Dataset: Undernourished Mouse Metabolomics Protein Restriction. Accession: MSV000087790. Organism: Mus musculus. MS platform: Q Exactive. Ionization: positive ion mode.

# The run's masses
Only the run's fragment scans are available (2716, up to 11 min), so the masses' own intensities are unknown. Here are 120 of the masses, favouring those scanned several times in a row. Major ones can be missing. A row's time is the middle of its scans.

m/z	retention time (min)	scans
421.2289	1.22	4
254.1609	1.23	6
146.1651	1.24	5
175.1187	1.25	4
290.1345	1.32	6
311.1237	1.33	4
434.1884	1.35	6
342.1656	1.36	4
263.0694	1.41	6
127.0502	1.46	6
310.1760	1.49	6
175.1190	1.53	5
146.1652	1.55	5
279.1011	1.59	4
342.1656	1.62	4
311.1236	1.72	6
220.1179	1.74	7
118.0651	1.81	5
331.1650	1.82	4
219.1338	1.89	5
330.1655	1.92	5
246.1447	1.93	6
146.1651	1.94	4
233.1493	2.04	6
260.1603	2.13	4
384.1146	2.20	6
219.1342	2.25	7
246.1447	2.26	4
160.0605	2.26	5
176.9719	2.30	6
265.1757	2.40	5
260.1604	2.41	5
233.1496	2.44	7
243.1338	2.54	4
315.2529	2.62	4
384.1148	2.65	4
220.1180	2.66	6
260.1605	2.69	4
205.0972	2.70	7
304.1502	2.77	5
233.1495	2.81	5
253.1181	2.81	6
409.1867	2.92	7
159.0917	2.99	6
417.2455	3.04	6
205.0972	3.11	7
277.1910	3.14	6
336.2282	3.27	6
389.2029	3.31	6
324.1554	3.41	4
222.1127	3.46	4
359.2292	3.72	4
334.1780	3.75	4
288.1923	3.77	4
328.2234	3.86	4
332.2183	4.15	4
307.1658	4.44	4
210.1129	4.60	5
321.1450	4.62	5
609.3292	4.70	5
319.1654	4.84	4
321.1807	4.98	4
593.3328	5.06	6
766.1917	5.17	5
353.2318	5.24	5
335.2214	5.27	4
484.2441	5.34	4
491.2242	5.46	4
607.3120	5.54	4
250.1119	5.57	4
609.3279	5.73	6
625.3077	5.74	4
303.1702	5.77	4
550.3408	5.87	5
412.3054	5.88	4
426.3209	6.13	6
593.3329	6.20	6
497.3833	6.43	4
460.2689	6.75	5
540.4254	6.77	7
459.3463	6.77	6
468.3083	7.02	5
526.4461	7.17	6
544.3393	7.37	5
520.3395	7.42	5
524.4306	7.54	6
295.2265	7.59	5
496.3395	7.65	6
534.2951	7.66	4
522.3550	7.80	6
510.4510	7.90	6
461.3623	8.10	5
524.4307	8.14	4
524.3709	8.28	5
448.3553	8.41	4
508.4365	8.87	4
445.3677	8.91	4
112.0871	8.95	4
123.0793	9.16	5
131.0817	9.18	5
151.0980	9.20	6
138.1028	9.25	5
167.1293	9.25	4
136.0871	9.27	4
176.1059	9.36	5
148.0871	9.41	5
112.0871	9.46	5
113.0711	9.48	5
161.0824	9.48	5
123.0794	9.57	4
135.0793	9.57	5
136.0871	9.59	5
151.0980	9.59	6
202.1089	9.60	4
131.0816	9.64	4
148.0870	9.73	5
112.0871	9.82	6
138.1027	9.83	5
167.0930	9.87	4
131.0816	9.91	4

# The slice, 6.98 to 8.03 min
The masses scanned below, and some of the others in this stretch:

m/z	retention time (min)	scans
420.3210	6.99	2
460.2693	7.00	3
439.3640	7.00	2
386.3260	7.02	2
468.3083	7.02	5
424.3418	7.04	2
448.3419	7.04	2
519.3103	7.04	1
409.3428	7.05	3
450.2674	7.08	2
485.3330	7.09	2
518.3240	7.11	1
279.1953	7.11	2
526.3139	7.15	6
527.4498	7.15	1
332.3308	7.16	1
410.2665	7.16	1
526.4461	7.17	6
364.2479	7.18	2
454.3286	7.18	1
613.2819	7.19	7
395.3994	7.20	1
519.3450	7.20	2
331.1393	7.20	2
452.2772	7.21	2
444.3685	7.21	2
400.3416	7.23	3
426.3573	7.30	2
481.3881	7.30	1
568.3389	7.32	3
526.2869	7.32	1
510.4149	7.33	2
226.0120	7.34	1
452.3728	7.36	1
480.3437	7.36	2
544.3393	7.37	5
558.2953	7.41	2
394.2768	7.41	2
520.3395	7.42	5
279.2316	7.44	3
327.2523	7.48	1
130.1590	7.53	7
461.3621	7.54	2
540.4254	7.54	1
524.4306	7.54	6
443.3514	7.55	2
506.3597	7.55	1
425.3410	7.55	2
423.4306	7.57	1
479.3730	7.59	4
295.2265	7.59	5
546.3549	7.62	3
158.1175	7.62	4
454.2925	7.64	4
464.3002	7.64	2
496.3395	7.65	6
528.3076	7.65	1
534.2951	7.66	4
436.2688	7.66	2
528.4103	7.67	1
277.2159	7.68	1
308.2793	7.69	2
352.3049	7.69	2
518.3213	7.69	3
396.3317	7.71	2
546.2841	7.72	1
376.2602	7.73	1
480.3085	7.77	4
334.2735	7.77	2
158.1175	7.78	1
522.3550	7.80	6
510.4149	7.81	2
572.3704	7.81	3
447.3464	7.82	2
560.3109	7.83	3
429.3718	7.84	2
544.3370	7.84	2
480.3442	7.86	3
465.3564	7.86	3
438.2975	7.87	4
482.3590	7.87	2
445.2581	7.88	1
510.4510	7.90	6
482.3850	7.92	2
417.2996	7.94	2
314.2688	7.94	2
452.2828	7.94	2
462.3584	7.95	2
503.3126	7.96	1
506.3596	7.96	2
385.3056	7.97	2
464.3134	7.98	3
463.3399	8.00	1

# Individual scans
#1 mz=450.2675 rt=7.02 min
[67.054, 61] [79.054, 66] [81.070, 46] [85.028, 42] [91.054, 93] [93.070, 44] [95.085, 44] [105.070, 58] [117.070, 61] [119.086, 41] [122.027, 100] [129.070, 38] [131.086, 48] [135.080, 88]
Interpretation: Candidate ion formulas, none certain: C25H40NO4S+, score 0.88. If C25H40NO4S+: fragment formulas: 135.080 C9H11O+, 131.086 C10H11+, 129.070 C10H9+, 122.027 C3H8NO2S+, 119.086 C9H11+, 117.070 C9H9+, 105.070 C8H9+, 95.085 C7H11+, 93.070 C7H9+, 91.054 C7H7+, 85.028 C4H5O2+, 81.070 C6H9+, 79.054 C6H7+, 67.054 C5H7+. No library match.

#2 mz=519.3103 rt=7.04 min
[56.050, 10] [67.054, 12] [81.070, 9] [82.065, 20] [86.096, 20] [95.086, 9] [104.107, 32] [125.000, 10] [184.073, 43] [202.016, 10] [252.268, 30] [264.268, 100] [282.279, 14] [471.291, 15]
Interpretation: By mass alone: 104.107 C5H14NO+, 95.086 C7H11+, 86.096 C5H12N+, 82.065 C5H8N+, 81.070 C6H9+, 67.054 C5H7+, 56.050 C3H6N+. Commonly read as 104.107 (choline), though other structures fit. No formula scored well. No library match.

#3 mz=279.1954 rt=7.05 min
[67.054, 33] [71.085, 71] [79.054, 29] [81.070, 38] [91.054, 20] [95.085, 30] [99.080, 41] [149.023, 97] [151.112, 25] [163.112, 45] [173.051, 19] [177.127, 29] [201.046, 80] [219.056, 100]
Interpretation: Composition C17H27O3+; not identified further.
Peak assignments: 67.054 C5H7+; 71.085 C5H11+; 79.054 C6H7+; 81.070 C6H9+; 91.054 C7H7+; 95.085 C7H11+; 99.080 C6H11O+; 151.112 C10H15O+; 163.112 C11H15O+; 177.127 C12H17O+

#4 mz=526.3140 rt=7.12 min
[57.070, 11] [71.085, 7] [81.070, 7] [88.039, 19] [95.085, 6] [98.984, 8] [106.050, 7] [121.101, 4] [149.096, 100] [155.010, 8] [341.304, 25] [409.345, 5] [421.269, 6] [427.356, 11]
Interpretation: Tentatively the lipid LPS 18:0 (C24H48NO9P, [M+H]+).
Peak assignments: 57.070 C4H9+; 71.085 C5H11+; 81.070 C6H9+; 88.039 C3H6NO2+; 95.085 C7H11+; 98.984 H4O4P+; 106.050 C3H8NO3+; 121.101 C9H13+; 149.096 C10H13O+; 155.010 C3H8O5P+; 341.304 C21H41O3+; 421.269 C21H42O6P+

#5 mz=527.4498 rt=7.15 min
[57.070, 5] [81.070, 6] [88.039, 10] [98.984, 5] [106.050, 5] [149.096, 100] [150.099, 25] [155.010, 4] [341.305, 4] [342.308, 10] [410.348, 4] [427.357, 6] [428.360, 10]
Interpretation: By mass alone: 149.096 C10H13O+, 88.039 C3H6NO2+, 81.070 C6H9+. No formula scored well. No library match.

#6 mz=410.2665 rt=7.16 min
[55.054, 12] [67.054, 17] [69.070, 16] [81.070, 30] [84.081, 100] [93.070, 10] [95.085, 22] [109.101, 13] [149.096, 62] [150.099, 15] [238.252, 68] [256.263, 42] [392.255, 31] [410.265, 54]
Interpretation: Best ion formula, uncertain: C19H41NO6P+. Likely class: Glycerophospholipids.
Peak assignments: 55.054 C4H7+; 67.054 C5H7+; 69.070 C5H9+; 81.070 C6H9+; 84.081 C5H10N+; 93.070 C7H9+; 95.085 C7H11+; 109.101 C8H13+; 149.096 C10H13O+; 238.252 C16H32N+; 256.263 C16H34NO+; 392.255 C19H39NO5P+ (loss of H2O); 410.265 C19H41NO6P+ precursor

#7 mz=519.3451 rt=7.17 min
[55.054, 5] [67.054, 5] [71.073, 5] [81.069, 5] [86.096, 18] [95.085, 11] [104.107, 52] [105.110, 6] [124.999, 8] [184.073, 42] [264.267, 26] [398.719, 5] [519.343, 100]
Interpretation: By mass alone: 104.107 C5H14NO+, 95.085 C7H11+, 86.096 C5H12N+, 81.069 C6H9+, 67.054 C5H7+, 55.054 C4H7+. Commonly read as 104.107 (choline), though other structures fit. No formula scored well. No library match.

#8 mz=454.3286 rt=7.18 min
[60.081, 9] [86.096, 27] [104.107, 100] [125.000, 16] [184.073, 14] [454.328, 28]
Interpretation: Likely the lipid LPC O-14:0 (C22H48NO6P, [M+H]+).
Peak assignments: 60.081 C3H10N+; 86.096 C5H12N+; 104.107 C5H14NO+; 125.000 C2H6O4P+; 184.073 C5H15NO4P+; 454.328 C22H49NO6P+ precursor

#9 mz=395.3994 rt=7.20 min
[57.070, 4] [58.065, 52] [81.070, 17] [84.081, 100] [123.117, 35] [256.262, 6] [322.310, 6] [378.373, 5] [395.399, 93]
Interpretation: Likely N-(2,2,6,6-tetramethylpiperidin-4-yl)hexadecanamide, CCCCCCCCCCCCCCCC(=O)NC1CC(C)(C)NC(C)(C)C1 or a close isomer (C25H50N2O, [M+H]+). Likely class: Fatty Acyls.
Peak assignments: 57.070 C4H9+; 58.065 C3H8N+; 81.070 C6H9+; 84.081 C5H10N+; 123.117 C9H15+; 256.262 C16H34NO+; 322.310 C21H40NO+ (loss of C4H11N); 378.373 C25H48NO+ (loss of NH3); 395.399 C25H51N2O+ precursor

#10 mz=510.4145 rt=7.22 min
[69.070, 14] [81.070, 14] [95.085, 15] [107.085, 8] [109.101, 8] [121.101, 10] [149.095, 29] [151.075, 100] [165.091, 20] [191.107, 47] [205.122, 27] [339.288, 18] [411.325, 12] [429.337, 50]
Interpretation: Best ion formula, uncertain: C30H56NO5+.
Peak assignments: 69.070 C5H9+; 81.070 C6H9+; 95.085 C7H11+; 107.085 C8H11+; 109.101 C8H13+; 121.101 C9H13+; 149.095 C10H13O+; 151.075 C9H11O2+; 165.091 C10H13O2+; 191.107 C12H15O2+; 205.122 C13H17O2+; 339.288 C21H39O3+; 411.325 C28H43O2+; 429.337 C28H45O3+

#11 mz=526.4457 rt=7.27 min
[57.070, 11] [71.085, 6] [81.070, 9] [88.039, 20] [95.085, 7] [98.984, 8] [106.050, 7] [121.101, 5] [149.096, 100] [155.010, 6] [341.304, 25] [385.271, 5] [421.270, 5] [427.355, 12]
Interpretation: Candidate ion formulas, none certain: C31H60NO5+, score 0.73. If C31H60NO5+: assigned product ions: 427.355 C29H47O2+, 341.304 C21H41O3+, 149.096 C10H13O+, 121.101 C9H13+, 95.085 C7H11+, 81.070 C6H9+, 71.085 C5H11+, 57.070 C4H9+. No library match.

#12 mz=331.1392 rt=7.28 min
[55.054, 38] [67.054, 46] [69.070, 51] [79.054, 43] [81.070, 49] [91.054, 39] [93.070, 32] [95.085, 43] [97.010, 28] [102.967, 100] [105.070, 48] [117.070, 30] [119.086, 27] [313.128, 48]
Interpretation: Mass differences fit H2O to 313.128. Candidate ion formulas, none certain: C16H27O3S2+, score 0.64. If C16H27O3S2+: fragment formulas: 313.128 C16H25O2S2+, 119.086 C9H11+, 117.070 C9H9+, 105.070 C8H9+, 102.967 C3H3S2+, 97.010 C5H5S+, 95.085 C7H11+, 93.070 C7H9+, 91.054 C7H7+, 81.070 C6H9+, 79.054 C6H7+, 69.070 C5H9+, 67.054 C5H7+, 55.054 C4H7+. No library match.

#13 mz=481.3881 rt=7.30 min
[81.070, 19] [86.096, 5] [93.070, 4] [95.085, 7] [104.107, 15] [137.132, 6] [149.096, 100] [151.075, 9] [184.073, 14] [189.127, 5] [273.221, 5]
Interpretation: Best ion formula, uncertain: C29H53O5+. Another ion of the same compound would help confirm this.
Peak assignments: 81.070 C6H9+; 93.070 C7H9+; 95.085 C7H11+; 137.132 C10H17+; 149.096 C10H13O+; 151.075 C9H11O2+; 189.127 C13H17O+

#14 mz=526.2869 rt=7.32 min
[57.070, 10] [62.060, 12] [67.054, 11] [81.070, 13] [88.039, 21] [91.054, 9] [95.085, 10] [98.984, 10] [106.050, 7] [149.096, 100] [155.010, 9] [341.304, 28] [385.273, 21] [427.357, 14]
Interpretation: By mass alone: 149.096 C10H13O+, 106.050 C3H8NO3+, 95.085 C7H11+, 91.054 C7H7+, 88.039 C3H6NO2+, 81.070 C6H9+, 67.054 C5H7+, 62.060 C2H8NO+, 57.070 C4H9+. No formula scored well. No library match.

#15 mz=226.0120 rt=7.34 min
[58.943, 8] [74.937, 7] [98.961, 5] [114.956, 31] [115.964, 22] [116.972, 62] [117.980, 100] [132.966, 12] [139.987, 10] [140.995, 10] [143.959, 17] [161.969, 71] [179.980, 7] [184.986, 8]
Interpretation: Likely inorganic or metal-containing ion.

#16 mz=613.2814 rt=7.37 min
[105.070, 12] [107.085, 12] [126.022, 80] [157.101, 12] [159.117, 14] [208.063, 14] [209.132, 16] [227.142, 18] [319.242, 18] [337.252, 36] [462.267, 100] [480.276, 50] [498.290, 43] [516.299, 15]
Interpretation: Composition C26H49N2O10S2+; not identified further. Likely class: Steroids and steroid derivatives.
Peak assignments: 105.070 C8H9+; 107.085 C8H11+; 126.022 C2H8NO3S+; 157.101 C12H13+; 159.117 C12H15+; 208.063 C7H14NO4S+; 227.142 C16H19O+; 498.290 C23H48NO6S2+; 516.299 C26H46NO7S+ (loss of H3NO3S)

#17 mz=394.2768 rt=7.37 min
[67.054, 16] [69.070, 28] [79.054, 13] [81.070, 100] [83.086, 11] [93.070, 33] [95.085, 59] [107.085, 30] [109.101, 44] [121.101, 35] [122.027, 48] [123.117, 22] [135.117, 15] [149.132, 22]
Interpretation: [M+H]+ of C23H39NO2S; best candidate, uncertain: S-geranylgeranyl-cysteine, CC(C)=CCCC(C)=CCCC(C)=CCCC(C)=CCSCC(N)C(=O)O.
Ranked candidates for C23H39NO2S [M+H]+: 59% S-geranylgeranyl-cysteine, CC(C)=CCCC(C)=CCCC(C)=CCCC(C)=CCSCC(N)C(=O)O; 6% CC(C)=CCCC(C)=CCC(C=C(C)CCC=C(C)C)SCC(N)C(=O)O; 5% CC(C)=CCCC(C)=CCCC(C)=CCCC(C)=CCNC(CS)C(=O)O; 3% CC(C)=CCCC(C)=CCCC(C)=CCCC(C)=CCOC(=O)C(N)CS; 27% other
Peak assignments: 67.054 C5H7+; 69.070 C5H9+; 79.054 C6H7+; 81.070 C6H9+; 83.086 C6H11+; 93.070 C7H9+; 95.085 C7H11+; 107.085 C8H11+; 109.101 C8H13+; 121.101 C9H13+; 122.027 C3H8NO2S+; 123.117 C9H15+; 135.117 C10H15+; 149.132 C11H17+

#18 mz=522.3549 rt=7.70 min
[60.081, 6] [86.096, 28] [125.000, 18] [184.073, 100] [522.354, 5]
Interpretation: [M+H]+ of LPC 18:1, C26H52NO7P (rule-based lipid annotation).
Peak assignments: 60.081 C3H10N+; 86.096 C5H12N+; 125.000 C2H6O4P+; 184.073 C5H15NO4P+; 522.354 C26H53NO7P+ precursor

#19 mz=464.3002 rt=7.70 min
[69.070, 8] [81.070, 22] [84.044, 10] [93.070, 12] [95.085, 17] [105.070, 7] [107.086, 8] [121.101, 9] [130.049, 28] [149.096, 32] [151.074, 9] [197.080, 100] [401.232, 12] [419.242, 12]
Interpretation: Composition C26H42NO6+; not identified further.
Peak assignments: 69.070 C5H9+; 81.070 C6H9+; 84.044 C4H6NO+; 93.070 C7H9+; 95.085 C7H11+; 105.070 C8H9+; 107.086 C8H11+; 121.101 C9H13+; 130.049 C5H8NO3+; 149.096 C10H13O+; 151.074 C9H11O2+; 197.080 C10H13O4+; 401.232 C24H33O5+; 419.242 C24H35O6+ (loss of C2H7N)

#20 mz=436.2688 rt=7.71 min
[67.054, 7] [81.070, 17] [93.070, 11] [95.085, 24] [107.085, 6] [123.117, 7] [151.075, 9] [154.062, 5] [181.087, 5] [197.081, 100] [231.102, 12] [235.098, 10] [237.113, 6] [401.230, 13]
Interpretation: Likely formula C24H34O6 ([M+NH4]+, ion C24H38NO6+). Likely class: Prenol lipids.
Peak assignments: 67.054 C5H7+; 81.070 C6H9+; 93.070 C7H9+; 95.085 C7H11+; 107.085 C8H11+; 123.117 C9H15+; 151.075 C9H11O2+; 197.081 C10H13O4+; 231.102 C14H15O3+; 237.113 C13H17O4+; 401.230 C24H33O5+ (loss of H2O + NH3)

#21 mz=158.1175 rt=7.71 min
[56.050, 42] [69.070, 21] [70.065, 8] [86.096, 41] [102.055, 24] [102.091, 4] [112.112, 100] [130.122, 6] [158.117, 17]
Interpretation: Likely formula C8H15NO2 ([M+H]+, ion C8H16NO2+). Likely class: Carboxylic acids and derivatives.
Ranked candidates for C8H15NO2 [M+H]+: 13% 2-(ethenylamino)-4-methylpentanoic acid, C=CNC(CC(C)C)C(=O)O; 4% 2-methyl-4-(2-methylpropyl)-1,3-oxazolidin-5-one, CC(C)CC1NC(C)OC1=O; 83% other
Peak assignments: 56.050 C3H6N+; 69.070 C5H9+ (loss of C3H7NO2); 70.065 C4H8N+ (loss of C4H8O2); 86.096 C5H12N+ (loss of C3H4O2); 102.055 C4H8NO2+ (loss of C4H8); 102.091 C5H12NO+ (loss of C3H4O); 112.112 C7H14N+ (loss of CH2O2); 130.122 C7H16NO+ (loss of CO); 158.117 C8H16NO2+ precursor

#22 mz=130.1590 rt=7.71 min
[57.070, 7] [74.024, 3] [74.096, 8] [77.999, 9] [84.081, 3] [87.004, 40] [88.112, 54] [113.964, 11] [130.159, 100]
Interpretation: Composition C8H20N+; not identified further. Likely class: Organonitrogen compounds.
Peak assignments: 57.070 C4H9+ (loss of C4H11N); 74.096 C4H12N+ (loss of C4H8); 88.112 C5H14N+ (loss of C3H6); 130.159 C8H20N+ precursor

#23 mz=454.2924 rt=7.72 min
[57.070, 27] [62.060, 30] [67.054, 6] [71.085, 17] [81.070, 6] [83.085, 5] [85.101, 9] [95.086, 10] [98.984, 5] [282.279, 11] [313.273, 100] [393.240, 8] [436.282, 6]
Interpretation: [M+H]+ of LPE 16:0, C21H44NO7P (rule-based lipid annotation).
Peak assignments: 57.070 C4H9+; 62.060 C2H8NO+; 67.054 C5H7+; 71.085 C5H11+; 81.070 C6H9+; 83.085 C6H11+; 85.101 C6H13+; 95.086 C7H11+; 98.984 H4O4P+; 282.279 C18H36NO+; 313.273 C19H37O3+; 393.240 C19H38O6P+ (loss of C2H7NO); 436.282 C21H43NO6P+ (loss of H2O)

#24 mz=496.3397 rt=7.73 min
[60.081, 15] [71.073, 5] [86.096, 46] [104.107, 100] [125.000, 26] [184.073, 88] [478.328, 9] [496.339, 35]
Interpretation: lysophosphatidylcholine; LPC 16:0; C24H50NO7P; [M+H]+.
Peak assignments: 60.081 C3H10N+; 86.096 C5H12N+; 104.107 C5H14NO+; 125.000 C2H6O4P+; 184.073 C5H15NO4P+; 478.328 C24H49NO6P+ (loss of H2O); 496.339 C24H51NO7P+ precursor

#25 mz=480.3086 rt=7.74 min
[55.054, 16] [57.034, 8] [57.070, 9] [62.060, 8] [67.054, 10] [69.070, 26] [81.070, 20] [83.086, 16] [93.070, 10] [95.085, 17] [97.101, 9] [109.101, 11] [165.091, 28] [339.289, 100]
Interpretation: [M+H]+ of LPE 18:1, C23H46NO7P (rule-based lipid annotation).
Peak assignments: 55.054 C4H7+; 57.034 C3H5O+; 57.070 C4H9+; 62.060 C2H8NO+; 67.054 C5H7+; 69.070 C5H9+; 81.070 C6H9+; 83.086 C6H11+; 93.070 C7H9+; 95.085 C7H11+; 97.101 C7H13+; 109.101 C8H13+; 165.091 C10H13O2+; 339.289 C21H39O3+

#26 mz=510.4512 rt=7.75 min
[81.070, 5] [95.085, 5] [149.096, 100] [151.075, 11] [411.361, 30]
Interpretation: Precursor ion composition C31H60NO4+; no structure assigned.
Peak assignments: 81.070 C6H9+; 95.085 C7H11+; 149.096 C10H13O+; 151.075 C9H11O2+; 411.361 C29H47O+

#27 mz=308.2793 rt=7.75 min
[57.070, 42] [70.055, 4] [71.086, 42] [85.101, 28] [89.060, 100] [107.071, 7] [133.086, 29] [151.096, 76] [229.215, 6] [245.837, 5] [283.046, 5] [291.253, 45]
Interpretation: Likely formula C16H34O4 ([M+NH4]+, ion C16H38NO4+). Likely class: Organooxygen compounds.
Ranked candidates for C16H34O4 [M+NH4]+: 49% 2-[2-(2-decoxyethoxy)ethoxy]ethanol, CCCCCCCCCCOCCOCCOCCO; 14% 2-[2-[2-(8-methylnonoxy)ethoxy]ethoxy]ethanol, CC(C)CCCCCCCOCCOCCOCCO; 6% 2-[2-[2-(3-methylnonoxy)ethoxy]ethoxy]ethanol, CCCCCCC(C)CCOCCOCCOCCO; 4% 2-[2-[2-(7-methylnonoxy)ethoxy]ethoxy]ethanol, CCC(C)CCCCCCOCCOCCOCCO; 27% other
Peak assignments: 57.070 C4H9+; 71.086 C5H11+; 85.101 C6H13+; 107.071 C4H11O3+; 151.096 C6H15O4+; 229.215 C14H29O2+; 291.253 C16H35O4+ (loss of NH3)

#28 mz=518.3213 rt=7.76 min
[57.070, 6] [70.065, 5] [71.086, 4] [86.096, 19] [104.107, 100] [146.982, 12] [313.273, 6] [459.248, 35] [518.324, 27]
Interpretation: Elutes with scan 24, and the two masses fit one molecule, C24H50NO7P, as [M+H]+ there and [M+Na]+ here. C24H50NO7P, seen as [M+Na]+: LPC 16:0.
Peak assignments: 57.070 C4H9+; 71.086 C5H11+; 86.096 C5H12N+; 104.107 C5H14NO+; 146.982 C2H5NaO4P+; 313.273 C19H37O3+; 459.248 C21H41NaO7P+ (loss of C3H9N); 518.324 C24H50NNaO7P+ precursor

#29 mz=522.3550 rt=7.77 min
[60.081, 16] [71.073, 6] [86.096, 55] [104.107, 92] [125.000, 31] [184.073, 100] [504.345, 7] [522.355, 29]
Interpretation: LPC 18:1, C26H52NO7P, [M+H]+; lysophosphatidylcholine by its class-specific fragments.
Peak assignments: 60.081 C3H10N+; 86.096 C5H12N+; 104.107 C5H14NO+; 125.000 C2H6O4P+; 184.073 C5H15NO4P+; 504.345 C26H51NO6P+ (loss of H2O); 522.355 C26H53NO7P+ precursor

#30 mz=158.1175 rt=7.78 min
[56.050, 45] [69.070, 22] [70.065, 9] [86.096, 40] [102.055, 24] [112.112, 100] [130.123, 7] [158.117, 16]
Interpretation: Likely formula C8H15NO2 ([M+H]+, ion C8H16NO2+).
Ranked candidates for C8H15NO2 [M+H]+: 13% 2-(ethenylamino)-4-methylpentanoic acid, C=CNC(CC(C)C)C(=O)O; 4% 2-methyl-4-(2-methylpropyl)-1,3-oxazolidin-5-one, CC(C)CC1NC(C)OC1=O; 83% other
Peak assignments: 56.050 C3H6N+; 69.070 C5H9+ (loss of C3H7NO2); 70.065 C4H8N+ (loss of C4H8O2); 86.096 C5H12N+ (loss of C3H4O2); 102.055 C4H8NO2+ (loss of C4H8); 112.112 C7H14N+ (loss of CH2O2); 130.123 C7H16NO+ (loss of CO); 158.117 C8H16NO2+ precursor

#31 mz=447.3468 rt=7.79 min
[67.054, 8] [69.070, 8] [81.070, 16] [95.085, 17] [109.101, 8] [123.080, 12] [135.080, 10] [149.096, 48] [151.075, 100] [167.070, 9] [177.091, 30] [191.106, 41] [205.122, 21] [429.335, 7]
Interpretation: Composition C28H47O4+; not identified further. Likely class: Prenol lipids.
Peak assignments: 67.054 C5H7+; 69.070 C5H9+; 81.070 C6H9+; 95.085 C7H11+; 109.101 C8H13+; 123.080 C8H11O+; 135.080 C9H11O+; 149.096 C10H13O+; 151.075 C9H11O2+; 167.070 C9H11O3+; 177.091 C11H13O2+; 191.106 C12H15O2+; 205.122 C13H17O2+; 429.335 C28H45O3+ (loss of H2O)

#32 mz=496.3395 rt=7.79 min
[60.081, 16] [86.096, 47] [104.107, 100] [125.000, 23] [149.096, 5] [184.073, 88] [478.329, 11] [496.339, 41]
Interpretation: LPC 16:0, C24H50NO7P, [M+H]+; lysophosphatidylcholine by its class-specific fragments. Branching and the place of the chain on the backbone are not determined.
Peak assignments: 60.081 C3H10N+; 86.096 C5H12N+; 104.107 C5H14NO+; 125.000 C2H6O4P+; 149.096 C10H13O+; 184.073 C5H15NO4P+; 478.329 C24H49NO6P+ (loss of H2O); 496.339 C24H51NO7P+ precursor

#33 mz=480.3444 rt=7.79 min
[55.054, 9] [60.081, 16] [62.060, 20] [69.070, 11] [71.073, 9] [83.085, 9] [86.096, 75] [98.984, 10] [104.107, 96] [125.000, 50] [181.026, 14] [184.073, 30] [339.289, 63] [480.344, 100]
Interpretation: [M+H]+ of C24H50NO6P. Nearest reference: LPC O-16:1; the fit is partial.
Peak assignments: 60.081 C3H10N+; 69.070 C5H9+; 83.085 C6H11+; 86.096 C5H12N+; 98.984 H4O4P+; 104.107 C5H14NO+; 125.000 C2H6O4P+; 181.026 C5H10O5P+; 184.073 C5H15NO4P+; 339.289 C21H39O3+; 480.344 C24H51NO6P+ precursor

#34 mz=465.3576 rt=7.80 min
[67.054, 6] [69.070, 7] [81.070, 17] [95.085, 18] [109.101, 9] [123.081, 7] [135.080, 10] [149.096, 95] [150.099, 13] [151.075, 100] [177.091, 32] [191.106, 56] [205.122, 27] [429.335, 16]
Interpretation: Likely formula C28H48O5 ([M+H]+, ion C28H49O5+). Likely class: Prenol lipids.
Ranked candidates for C28H48O5 [M+H]+: 13% Cc1c(O)cc2c(c1C)OC(C)(CCCC(C)CCCC(C)(O)CCC(O)C(C)(C)O)CC2 (in silico); 3% Cc1cc(O)c(C)c(CCC(C)(O)CCCC(C)CCCC(C)CCCC(C)C(=O)O)c1O (in silico); 84% other
Peak assignments: 67.054 C5H7+; 69.070 C5H9+; 81.070 C6H9+; 95.085 C7H11+; 109.101 C8H13+; 123.081 C8H11O+; 135.080 C9H11O+; 149.096 C10H13O+; 151.075 C9H11O2+; 177.091 C11H13O2+; 191.106 C12H15O2+; 205.122 C13H17O2+; 429.335 C28H45O3+ (loss of 2 H2O)

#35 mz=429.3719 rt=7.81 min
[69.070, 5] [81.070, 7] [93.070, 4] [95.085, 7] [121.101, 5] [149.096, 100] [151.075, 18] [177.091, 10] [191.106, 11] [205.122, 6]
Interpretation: Composition C29H49O2+; not identified further. Likely class: Prenol lipids.
Ranked candidates for C29H48O2 [M+H]+: 32% CC(=CCCC1(C)CCc2c(C)c(O)c(C)c(C)c2O1)CCCC(C)CCCC(C)C; 4% CCC(C)=CCCC(C)CCCC(C)CCCC1(C)CCc2cc(O)c(C)c(C)c2O1; 3% Cc1c(C)c2c(c(C)c1O)CCC(C)(CCCC(C)CCCC(C)CCC1CC1C)O2; 61% other
Peak assignments: 69.070 C5H9+; 81.070 C6H9+; 93.070 C7H9+; 95.085 C7H11+; 121.101 C9H13+; 149.096 C10H13O+; 151.075 C9H11O2+; 177.091 C11H13O2+; 191.106 C12H15O2+; 205.122 C13H17O2+

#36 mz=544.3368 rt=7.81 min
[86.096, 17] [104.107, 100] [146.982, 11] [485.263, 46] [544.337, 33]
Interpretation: Elutes with scan 18, and the two masses fit one molecule, C26H52NO7P, as [M+H]+ there and [M+Na]+ here. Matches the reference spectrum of LPC 18:1: C26H52NO7P, ion [M+Na]+. Double-bond position and branching are not determined. Class: lysophosphatidylcholine.
Peak assignments: 86.096 C5H12N+; 104.107 C5H14NO+; 146.982 C2H5NaO4P+; 485.263 C23H43NaO7P+ (loss of C3H9N); 544.337 C26H52NNaO7P+ precursor

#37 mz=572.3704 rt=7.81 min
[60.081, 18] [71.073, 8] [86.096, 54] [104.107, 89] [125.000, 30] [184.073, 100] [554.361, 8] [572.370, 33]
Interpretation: Lipid: LPC 22:4 (C30H54NO7P, [M+H]+).
Peak assignments: 60.081 C3H10N+; 86.096 C5H12N+; 104.107 C5H14NO+; 125.000 C2H6O4P+; 184.073 C5H15NO4P+; 554.361 C30H53NO6P+ (loss of H2O); 572.370 C30H55NO7P+ precursor

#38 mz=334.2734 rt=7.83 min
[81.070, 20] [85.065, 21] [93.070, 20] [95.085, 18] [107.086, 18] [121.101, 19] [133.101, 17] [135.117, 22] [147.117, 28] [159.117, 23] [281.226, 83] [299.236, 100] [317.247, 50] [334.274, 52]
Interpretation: Composition C21H36NO2+; not identified further. Likely class: Steroids and steroid derivatives.
Peak assignments: 81.070 C6H9+; 85.065 C5H9O+; 93.070 C7H9+; 95.085 C7H11+; 107.086 C8H11+; 121.101 C9H13+; 133.101 C10H13+; 135.117 C10H15+; 147.117 C11H15+; 159.117 C12H15+; 281.226 C21H29+ (loss of 2 H2O + NH3); 299.236 C21H31O+ (loss of H2O + NH3); 317.247 C21H33O2+ (loss of NH3); 334.274 C21H36NO2+ precursor

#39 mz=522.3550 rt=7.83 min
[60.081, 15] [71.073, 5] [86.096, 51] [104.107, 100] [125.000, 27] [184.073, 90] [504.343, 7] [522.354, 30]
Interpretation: LPC 18:1, C26H52NO7P, [M+H]+; lysophosphatidylcholine by its class-specific fragments.
Peak assignments: 60.081 C3H10N+; 86.096 C5H12N+; 104.107 C5H14NO+; 125.000 C2H6O4P+; 184.073 C5H15NO4P+; 504.343 C26H51NO6P+ (loss of H2O); 522.354 C26H53NO7P+ precursor

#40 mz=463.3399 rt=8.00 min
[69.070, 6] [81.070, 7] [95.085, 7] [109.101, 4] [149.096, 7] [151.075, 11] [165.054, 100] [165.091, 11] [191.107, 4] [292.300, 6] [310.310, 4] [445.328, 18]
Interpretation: Likely formula C28H46O5 ([M+H]+, ion C28H47O5+).
Peak assignments: 69.070 C5H9+; 81.070 C6H9+; 95.085 C7H11+; 109.101 C8H13+; 149.096 C10H13O+; 151.075 C9H11O2+; 165.054 C9H9O3+; 165.091 C10H13O2+; 191.107 C12H15O2+

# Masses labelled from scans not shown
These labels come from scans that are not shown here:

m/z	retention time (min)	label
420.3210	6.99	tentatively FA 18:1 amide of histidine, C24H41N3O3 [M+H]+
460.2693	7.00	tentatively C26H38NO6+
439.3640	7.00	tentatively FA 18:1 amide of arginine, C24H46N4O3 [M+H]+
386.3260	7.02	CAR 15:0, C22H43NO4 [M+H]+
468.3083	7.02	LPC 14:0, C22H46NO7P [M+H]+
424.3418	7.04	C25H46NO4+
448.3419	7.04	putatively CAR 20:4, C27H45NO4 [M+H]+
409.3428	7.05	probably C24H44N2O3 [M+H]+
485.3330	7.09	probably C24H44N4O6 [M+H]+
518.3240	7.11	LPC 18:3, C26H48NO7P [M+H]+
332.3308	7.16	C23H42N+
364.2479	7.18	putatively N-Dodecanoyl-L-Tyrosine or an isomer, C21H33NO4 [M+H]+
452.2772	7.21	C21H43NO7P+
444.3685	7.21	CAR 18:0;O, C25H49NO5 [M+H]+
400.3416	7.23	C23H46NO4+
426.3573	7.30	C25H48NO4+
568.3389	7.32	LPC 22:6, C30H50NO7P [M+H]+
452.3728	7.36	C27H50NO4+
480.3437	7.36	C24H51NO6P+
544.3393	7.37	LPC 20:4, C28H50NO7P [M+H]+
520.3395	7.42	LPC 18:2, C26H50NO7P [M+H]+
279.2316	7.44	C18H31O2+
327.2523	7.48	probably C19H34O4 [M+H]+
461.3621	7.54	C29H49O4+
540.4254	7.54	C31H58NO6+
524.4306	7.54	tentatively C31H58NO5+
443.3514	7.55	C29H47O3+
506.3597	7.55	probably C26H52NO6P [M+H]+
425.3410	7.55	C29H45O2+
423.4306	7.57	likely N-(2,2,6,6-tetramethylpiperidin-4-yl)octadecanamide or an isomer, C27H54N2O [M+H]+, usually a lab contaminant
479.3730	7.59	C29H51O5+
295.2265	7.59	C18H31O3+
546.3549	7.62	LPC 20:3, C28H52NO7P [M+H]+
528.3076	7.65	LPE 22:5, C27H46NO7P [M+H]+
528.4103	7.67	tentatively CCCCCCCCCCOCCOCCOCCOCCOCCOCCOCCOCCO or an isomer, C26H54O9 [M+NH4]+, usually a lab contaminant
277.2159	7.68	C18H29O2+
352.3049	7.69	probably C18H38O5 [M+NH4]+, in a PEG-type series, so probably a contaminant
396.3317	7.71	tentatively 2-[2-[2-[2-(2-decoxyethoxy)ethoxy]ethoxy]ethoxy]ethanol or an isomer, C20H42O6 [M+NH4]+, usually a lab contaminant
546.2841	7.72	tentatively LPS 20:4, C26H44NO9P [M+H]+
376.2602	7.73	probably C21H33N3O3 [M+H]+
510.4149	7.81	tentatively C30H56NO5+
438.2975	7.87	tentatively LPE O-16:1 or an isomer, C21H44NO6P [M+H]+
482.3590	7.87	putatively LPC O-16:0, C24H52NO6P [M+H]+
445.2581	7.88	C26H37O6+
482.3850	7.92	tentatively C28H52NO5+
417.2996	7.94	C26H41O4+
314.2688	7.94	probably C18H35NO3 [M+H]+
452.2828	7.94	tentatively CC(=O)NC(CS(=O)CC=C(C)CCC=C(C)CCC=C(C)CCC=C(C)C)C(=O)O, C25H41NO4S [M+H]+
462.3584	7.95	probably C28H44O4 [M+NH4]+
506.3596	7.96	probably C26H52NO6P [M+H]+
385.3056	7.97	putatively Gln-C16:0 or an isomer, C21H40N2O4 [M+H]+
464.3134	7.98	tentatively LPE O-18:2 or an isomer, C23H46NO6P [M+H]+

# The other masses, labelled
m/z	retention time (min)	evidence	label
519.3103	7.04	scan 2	unlabelled
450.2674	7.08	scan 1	unlabelled
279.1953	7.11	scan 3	C17H27O3+
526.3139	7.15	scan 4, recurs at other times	tentatively LPS 18:0, C24H48NO9P [M+H]+ (perhaps background, or a peak's tail)
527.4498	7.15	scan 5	unlabelled
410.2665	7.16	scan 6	tentatively C19H41NO6P+
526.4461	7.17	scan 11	unlabelled
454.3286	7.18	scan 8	likely LPC O-14:0, C22H48NO6P [M+H]+
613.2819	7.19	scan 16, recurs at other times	C26H49N2O10S2+ (perhaps background, or a peak's tail)
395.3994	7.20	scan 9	likely N-(2,2,6,6-tetramethylpiperidin-4-yl)hexadecanamide or an isomer, C25H50N2O [M+H]+, usually a lab contaminant
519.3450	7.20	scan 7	unlabelled
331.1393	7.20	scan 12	unlabelled
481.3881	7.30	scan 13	tentatively C29H53O5+
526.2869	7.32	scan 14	unlabelled
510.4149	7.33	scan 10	tentatively C30H56NO5+
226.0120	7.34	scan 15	probably an inorganic or metal-containing ion
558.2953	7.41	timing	probably [M+K]+ of the molecule that gives 520.3395 (LPC 18:2)
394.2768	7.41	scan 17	tentatively S-geranylgeranyl-cysteine, C23H39NO2S [M+H]+
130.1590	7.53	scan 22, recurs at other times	C8H20N+ (perhaps background, or a peak's tail)
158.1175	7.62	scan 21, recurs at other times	probably C8H15NO2 [M+H]+ (perhaps background, or a peak's tail)
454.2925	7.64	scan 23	LPE 16:0, C21H44NO7P [M+H]+
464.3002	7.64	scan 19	C26H42NO6+
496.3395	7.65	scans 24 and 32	LPC 16:0, C24H50NO7P [M+H]+
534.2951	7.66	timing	probably [M+K]+ of the molecule that gives 496.3395 (LPC 16:0)
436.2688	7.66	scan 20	probably C24H34O6 [M+NH4]+
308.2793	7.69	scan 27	probably C16H34O4 [M+NH4]+, in a PEG-type series, so probably a contaminant
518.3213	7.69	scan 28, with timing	probably [M+Na]+ of the molecule that gives 496.3395 (LPC 16:0)
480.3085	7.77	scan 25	LPE 18:1, C23H46NO7P [M+H]+
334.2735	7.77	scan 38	C21H36NO2+
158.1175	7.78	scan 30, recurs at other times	probably C8H15NO2 [M+H]+ (perhaps background, or a peak's tail)
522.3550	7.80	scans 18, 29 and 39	LPC 18:1, C26H52NO7P [M+H]+
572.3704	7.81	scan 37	LPC 22:4, C30H54NO7P [M+H]+
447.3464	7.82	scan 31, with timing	probably [M+H-H2O]+ of the molecule that gives 465.3564 (C28H48O5)
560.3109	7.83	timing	probably [M+K]+ of the molecule that gives 522.3550 (LPC 18:1)
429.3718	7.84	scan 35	C29H49O2+
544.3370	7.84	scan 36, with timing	probably [M+Na]+ of the molecule that gives 522.3550 (LPC 18:1)
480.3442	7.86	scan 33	tentatively LPC O-16:1 or an isomer, C24H50NO6P [M+H]+
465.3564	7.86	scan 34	probably C28H48O5 [M+H]+
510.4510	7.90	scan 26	C31H60NO4+
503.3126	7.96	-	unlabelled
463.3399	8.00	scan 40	probably C28H46O5 [M+H]+

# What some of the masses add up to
- At 7.42 min, 2 masses probably come from one molecule, LPC 18:2 (C26H50NO7P): 520.3395 [M+H]+ and 558.2953 [M+K]+.
- At 7.65 min, 3 masses probably come from one molecule, LPC 16:0 (C24H50NO7P): 496.3395 [M+H]+, 518.3213 [M+Na]+ and 534.2951 [M+K]+.
- At 7.80 min, 3 masses probably come from one molecule, LPC 18:1 (C26H52NO7P): 522.3550 [M+H]+, 544.3370 [M+Na]+ and 560.3109 [M+K]+.
- At 7.86 min, 2 masses probably come from one molecule, C28H48O5: 465.3564 [M+H]+ and 447.3464 [M+H-H2O]+.